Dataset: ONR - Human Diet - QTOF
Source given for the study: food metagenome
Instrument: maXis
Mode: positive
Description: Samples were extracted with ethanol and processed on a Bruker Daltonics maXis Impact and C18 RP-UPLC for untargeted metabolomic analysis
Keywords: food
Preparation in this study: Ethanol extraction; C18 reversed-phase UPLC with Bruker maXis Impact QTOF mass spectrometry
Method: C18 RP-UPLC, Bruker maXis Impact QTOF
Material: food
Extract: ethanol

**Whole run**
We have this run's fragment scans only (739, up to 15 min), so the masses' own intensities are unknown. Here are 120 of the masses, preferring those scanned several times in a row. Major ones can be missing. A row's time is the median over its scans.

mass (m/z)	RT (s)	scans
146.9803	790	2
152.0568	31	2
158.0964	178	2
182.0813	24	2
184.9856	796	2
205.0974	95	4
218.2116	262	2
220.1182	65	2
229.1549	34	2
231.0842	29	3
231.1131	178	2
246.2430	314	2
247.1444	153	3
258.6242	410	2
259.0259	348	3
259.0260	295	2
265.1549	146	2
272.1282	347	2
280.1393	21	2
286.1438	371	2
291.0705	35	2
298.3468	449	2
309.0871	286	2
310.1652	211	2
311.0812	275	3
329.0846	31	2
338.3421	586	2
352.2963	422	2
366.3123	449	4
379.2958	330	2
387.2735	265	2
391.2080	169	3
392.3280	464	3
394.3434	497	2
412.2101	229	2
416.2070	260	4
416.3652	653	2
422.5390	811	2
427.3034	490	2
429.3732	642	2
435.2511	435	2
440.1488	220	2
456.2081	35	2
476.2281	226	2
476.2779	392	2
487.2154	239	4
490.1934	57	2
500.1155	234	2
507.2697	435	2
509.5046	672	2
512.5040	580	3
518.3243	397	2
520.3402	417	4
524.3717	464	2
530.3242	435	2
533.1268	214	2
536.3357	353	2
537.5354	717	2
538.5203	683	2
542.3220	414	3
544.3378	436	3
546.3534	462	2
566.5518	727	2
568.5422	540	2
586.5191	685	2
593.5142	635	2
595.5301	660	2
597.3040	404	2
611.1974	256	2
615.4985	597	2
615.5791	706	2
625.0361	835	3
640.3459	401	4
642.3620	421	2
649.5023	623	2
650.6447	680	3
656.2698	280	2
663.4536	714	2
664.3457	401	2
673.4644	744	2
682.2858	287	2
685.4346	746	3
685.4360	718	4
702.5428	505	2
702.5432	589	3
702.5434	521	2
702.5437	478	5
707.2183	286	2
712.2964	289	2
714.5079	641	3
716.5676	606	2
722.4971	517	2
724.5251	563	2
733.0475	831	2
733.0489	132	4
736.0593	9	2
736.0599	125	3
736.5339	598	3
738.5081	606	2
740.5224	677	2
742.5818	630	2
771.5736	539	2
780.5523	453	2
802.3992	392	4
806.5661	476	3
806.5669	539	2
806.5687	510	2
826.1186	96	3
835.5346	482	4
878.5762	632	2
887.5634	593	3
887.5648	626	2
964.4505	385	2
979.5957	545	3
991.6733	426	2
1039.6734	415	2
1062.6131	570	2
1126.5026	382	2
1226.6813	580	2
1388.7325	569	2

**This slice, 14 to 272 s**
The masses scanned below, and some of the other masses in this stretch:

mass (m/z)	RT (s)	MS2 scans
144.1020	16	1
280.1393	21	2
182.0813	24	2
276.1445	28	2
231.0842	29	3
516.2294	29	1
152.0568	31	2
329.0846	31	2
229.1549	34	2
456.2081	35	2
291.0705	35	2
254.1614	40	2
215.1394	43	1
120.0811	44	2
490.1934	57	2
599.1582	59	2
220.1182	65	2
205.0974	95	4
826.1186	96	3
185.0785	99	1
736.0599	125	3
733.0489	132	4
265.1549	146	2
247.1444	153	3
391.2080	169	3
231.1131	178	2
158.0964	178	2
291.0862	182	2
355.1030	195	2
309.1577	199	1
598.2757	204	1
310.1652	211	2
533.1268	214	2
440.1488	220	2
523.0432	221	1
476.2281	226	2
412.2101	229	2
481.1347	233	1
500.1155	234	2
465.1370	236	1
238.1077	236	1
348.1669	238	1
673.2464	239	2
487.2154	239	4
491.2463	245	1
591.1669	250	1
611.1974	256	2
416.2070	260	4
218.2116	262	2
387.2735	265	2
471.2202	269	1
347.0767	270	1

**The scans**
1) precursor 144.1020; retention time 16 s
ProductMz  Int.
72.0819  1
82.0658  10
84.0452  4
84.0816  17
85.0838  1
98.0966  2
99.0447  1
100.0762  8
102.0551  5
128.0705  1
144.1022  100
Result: Assigned ions: 102.0551 C4H8NO2+, 100.0762 C5H10NO+, 98.0966 C6H12N+, 84.0816 C5H10N+, 84.0452 C4H6NO+, 82.0658 C5H8N+. The ion is C7H14NO2+. (p = 1.00)

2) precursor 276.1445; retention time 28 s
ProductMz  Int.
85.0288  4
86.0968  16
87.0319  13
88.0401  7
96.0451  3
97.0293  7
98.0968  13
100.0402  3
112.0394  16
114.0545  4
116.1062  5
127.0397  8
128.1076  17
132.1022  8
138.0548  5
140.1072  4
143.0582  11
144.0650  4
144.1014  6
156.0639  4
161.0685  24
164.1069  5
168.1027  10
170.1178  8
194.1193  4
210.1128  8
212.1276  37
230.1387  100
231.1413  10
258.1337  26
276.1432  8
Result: Assigned product ions: 258.1337 C12H20NO5+, 230.1387 C11H20NO4+, 212.1276 C11H18NO3+. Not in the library, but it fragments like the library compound (CC(C)(C)C(N)C(=O)OCC(=O)C(O)C(O)C(O)CO) offset by -18.0106 = -H2O. That gives C12H22NO6+. Treat the relationship as a lead only.

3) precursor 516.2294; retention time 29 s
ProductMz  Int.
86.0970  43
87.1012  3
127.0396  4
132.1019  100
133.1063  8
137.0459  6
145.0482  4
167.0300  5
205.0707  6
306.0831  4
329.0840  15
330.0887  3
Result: By mass alone: 137.0459 C5H5N4O+, 132.1019 C6H14NO2+, 86.0970 C5H12N+.

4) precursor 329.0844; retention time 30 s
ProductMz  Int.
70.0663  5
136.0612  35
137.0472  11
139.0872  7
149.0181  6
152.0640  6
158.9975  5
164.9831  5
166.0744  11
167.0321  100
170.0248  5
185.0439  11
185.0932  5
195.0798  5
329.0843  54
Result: The ion is C12H18NaO9+. This ion alone may not settle the call. (p = 0.94)

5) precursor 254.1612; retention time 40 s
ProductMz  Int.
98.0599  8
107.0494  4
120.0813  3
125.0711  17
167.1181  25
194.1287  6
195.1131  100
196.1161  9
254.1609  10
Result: Assigned ions: 195.1131 C10H15N2O2+, 167.1181 C9H15N2O+. The ion is C11H20N5O2+. (p = 1.00) Likely class: Carboxylic acids and derivatives.

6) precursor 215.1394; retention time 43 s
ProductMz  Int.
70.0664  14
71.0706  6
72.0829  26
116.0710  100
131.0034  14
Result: Likely formula C10H18N2O3 ([M+H]+, ion C10H19N2O3+). (p = 0.91). Likely class: Carboxylic acids and derivatives.
Chance of each structure for C10H18N2O3 [M+H]+:
Valylproline, CC(C)C(N)C(=O)N1CCCC1C(=O)O (35%)
not listed (65%)

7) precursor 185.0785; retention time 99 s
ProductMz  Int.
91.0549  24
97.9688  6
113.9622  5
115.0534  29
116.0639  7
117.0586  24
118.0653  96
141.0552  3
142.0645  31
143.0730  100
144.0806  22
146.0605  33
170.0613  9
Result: By mass alone: 118.0653 C8H8N+.

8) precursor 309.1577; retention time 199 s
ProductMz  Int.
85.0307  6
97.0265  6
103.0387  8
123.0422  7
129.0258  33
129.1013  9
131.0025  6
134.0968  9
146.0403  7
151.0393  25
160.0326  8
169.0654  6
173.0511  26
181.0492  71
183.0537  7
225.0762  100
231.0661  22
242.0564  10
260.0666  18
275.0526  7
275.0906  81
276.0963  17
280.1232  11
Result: By mass alone: 134.0968 C9H12N+, 103.0387 C4H7O3+.

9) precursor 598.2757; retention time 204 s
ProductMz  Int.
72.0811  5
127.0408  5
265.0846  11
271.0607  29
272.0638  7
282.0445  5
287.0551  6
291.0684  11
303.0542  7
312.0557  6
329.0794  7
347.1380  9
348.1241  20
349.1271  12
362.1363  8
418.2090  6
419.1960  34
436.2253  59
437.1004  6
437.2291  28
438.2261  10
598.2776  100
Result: Likely formula C31H39N3O9 ([M+H]+, ion C31H40N3O9+). (p = 0.90). Likely class: Organooxygen compounds. This scan alone may not settle the call.
Chance of each structure for C31H39N3O9 [M+H]+:
O=C1C=Cc2ccc(OC3OC(CO)C(O)C(O)C3O)c(c2)Oc2ccc(cc2)C=CC(=O)NCCCNCCCCN1 (37%)
O=C1C=Cc2ccc(cc2)Oc2cc(ccc2OC2OC(CO)C(O)C(O)C2O)C=CC(=O)NCCCNCCCCN1 (in silico) (5%)
not listed (58%)

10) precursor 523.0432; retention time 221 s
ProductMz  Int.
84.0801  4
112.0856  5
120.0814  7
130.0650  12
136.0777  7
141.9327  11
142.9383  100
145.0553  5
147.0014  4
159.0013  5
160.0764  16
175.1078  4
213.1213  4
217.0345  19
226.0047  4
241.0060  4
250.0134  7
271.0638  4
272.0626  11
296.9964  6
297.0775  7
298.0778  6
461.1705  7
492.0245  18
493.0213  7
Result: By mass alone: 130.0650 C9H8N+, 120.0814 C8H10N+.

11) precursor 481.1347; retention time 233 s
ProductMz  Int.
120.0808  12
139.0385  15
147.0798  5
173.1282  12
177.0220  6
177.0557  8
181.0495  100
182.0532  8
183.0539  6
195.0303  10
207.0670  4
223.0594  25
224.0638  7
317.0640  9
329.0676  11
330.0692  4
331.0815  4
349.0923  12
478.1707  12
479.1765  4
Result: Neutral losses: C5H8O4 to 349.0923. By mass alone: 173.1282 C8H17N2O2+, 120.0808 C8H10N+.

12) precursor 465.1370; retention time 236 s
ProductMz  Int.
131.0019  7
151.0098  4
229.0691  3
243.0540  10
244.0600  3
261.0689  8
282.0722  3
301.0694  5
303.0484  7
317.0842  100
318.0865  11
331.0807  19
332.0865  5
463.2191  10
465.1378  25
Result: Peaks explained: 331.0807 C17H15O7+, 317.0842 C11H18NaO9+. Likely formula C20H26O11 ([M+Na]+, ion C20H26NaO11+). (p = 0.92).
Chance of each structure for C20H26O11 [M+Na]+:
O=C(C=Cc1ccccc1)OC1OC(COC2OCC(O)C(O)C2O)C(O)C(O)C1O (13%)
1-O-E-Cinnamoyl-(6-arabinosylglucose), O=C(C=Cc1ccccc1)OC1OC(COC2OC(CO)C(O)C2O)C(O)C(O)C1O (6%)
O=C(C=Cc1ccccc1)OC1OC(COC2OCC(O)(CO)C2O)C(O)C(O)C1O (in silico) (5%)
not listed (76%)

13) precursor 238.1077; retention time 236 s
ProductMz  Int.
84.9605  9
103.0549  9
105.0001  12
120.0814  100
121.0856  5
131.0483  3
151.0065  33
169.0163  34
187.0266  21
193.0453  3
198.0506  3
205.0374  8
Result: Assigned product ions: 120.0814 C8H10N+, 103.0549 C8H7+. Likely formula C12H15NO4 ([M+H]+, ion C12H16NO4+). (p = 0.98). Likely class: Carboxylic acids and derivatives.
Chance of each structure for C12H15NO4 [M+H]+:
N-lactoyl-phenylalanine, CC(O)C(=O)NC(Cc1ccccc1)C(=O)O (8%)
2-[(2S)-2-amino-3-phenylpropanoyl]oxypropanoic acid, CC(OC(=O)C(N)Cc1ccccc1)C(=O)O (4%)
not listed (88%)

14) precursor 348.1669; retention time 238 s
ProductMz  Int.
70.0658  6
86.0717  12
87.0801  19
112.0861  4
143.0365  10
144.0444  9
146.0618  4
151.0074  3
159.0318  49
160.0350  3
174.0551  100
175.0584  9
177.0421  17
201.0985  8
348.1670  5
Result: Fragment formulas: 174.0551 C10H8NO2+, 144.0444 C9H6NO+, 87.0801 C5H11O+, 86.0717 C3H8N3+. Likely formula C16H21N5O4 ([M+H]+, ion C16H22N5O4+). (p = 0.98) Likely class: Carboxylic acids and derivatives.

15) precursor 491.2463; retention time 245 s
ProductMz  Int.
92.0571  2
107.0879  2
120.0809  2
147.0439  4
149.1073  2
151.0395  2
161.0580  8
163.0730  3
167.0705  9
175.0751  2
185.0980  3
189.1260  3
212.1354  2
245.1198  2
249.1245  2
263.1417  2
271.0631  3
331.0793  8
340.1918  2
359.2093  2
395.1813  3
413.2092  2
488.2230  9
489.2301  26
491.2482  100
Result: By mass alone: 167.0705 C9H11O3+, 149.1073 C9H13N2+, 120.0809 C8H10N+.

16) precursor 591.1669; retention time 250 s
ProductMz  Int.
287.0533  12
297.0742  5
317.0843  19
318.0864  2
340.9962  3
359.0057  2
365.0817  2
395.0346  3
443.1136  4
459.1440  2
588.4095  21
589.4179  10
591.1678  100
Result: The ion is C26H32NaO14+. This scan alone may not settle the call.

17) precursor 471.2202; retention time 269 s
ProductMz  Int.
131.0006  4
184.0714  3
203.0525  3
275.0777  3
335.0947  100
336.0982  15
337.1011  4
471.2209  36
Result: Likely formula C21H36O10 ([M+Na]+, ion C21H36NaO10+). (p = 0.95)

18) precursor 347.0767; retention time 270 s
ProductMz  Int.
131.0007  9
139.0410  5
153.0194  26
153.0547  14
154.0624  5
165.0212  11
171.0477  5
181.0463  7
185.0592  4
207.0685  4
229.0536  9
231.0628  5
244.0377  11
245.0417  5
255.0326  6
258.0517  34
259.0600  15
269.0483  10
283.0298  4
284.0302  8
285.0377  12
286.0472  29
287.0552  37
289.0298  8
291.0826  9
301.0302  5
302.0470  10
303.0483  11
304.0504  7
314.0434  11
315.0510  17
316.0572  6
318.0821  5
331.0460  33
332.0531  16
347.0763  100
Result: Losses: CH4O (methanol) to 315.0510. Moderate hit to Syringetin, COc1cc(-c2oc3cc(O)cc(O)c3c(=O)c2O)cc(OC)c1O; C17H14O8 as [M+H]+. The formula is firmer than the structure. Class: Phenylpropanoids and polyketides > Flavonoids.

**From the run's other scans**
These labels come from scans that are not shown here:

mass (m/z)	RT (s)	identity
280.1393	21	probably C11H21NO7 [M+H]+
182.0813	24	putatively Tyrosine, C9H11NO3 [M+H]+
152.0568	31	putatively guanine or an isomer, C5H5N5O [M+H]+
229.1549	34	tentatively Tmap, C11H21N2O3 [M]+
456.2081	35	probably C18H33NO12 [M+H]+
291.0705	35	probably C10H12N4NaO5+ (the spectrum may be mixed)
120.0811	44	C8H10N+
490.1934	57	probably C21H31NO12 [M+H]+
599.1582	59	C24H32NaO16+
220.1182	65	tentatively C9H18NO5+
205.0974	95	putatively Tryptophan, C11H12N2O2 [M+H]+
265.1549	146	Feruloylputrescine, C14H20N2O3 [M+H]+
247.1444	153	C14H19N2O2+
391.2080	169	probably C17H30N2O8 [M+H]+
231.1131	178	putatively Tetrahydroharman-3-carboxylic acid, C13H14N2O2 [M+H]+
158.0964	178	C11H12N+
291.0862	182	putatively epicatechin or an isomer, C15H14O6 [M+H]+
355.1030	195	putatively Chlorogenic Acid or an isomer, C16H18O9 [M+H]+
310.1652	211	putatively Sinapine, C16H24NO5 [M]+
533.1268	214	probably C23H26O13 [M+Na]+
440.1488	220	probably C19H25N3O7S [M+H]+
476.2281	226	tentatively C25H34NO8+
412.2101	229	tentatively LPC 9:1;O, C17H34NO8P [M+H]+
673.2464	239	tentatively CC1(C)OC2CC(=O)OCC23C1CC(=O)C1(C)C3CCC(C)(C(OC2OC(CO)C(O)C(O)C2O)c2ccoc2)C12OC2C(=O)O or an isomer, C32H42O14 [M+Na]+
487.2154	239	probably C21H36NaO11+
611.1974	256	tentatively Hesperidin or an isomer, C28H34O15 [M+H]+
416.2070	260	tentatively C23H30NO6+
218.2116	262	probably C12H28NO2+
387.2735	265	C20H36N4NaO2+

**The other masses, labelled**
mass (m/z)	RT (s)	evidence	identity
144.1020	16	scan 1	C7H14NO2+
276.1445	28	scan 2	C12H22NO6+
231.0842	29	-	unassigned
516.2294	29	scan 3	unassigned
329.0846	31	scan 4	probably C12H18NaO9+
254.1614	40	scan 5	C11H20N5O2+
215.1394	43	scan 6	probably C10H18N2O3 [M+H]+
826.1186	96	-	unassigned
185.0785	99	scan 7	unassigned
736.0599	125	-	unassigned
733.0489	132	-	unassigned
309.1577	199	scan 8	unassigned
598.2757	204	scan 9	probably C31H39N3O9 [M+H]+
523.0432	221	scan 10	unassigned
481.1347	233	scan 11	unassigned
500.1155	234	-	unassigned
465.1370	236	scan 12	probably C20H26O11 [M+Na]+
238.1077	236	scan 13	probably C12H15NO4 [M+H]+
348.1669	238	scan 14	probably C16H21N5O4 [M+H]+
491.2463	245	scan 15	unassigned
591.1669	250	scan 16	probably C26H32NaO14+
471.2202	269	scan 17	probably C21H36O10 [M+Na]+
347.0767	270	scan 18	tentatively Syringetin or an isomer, C17H14O8 [M+H]+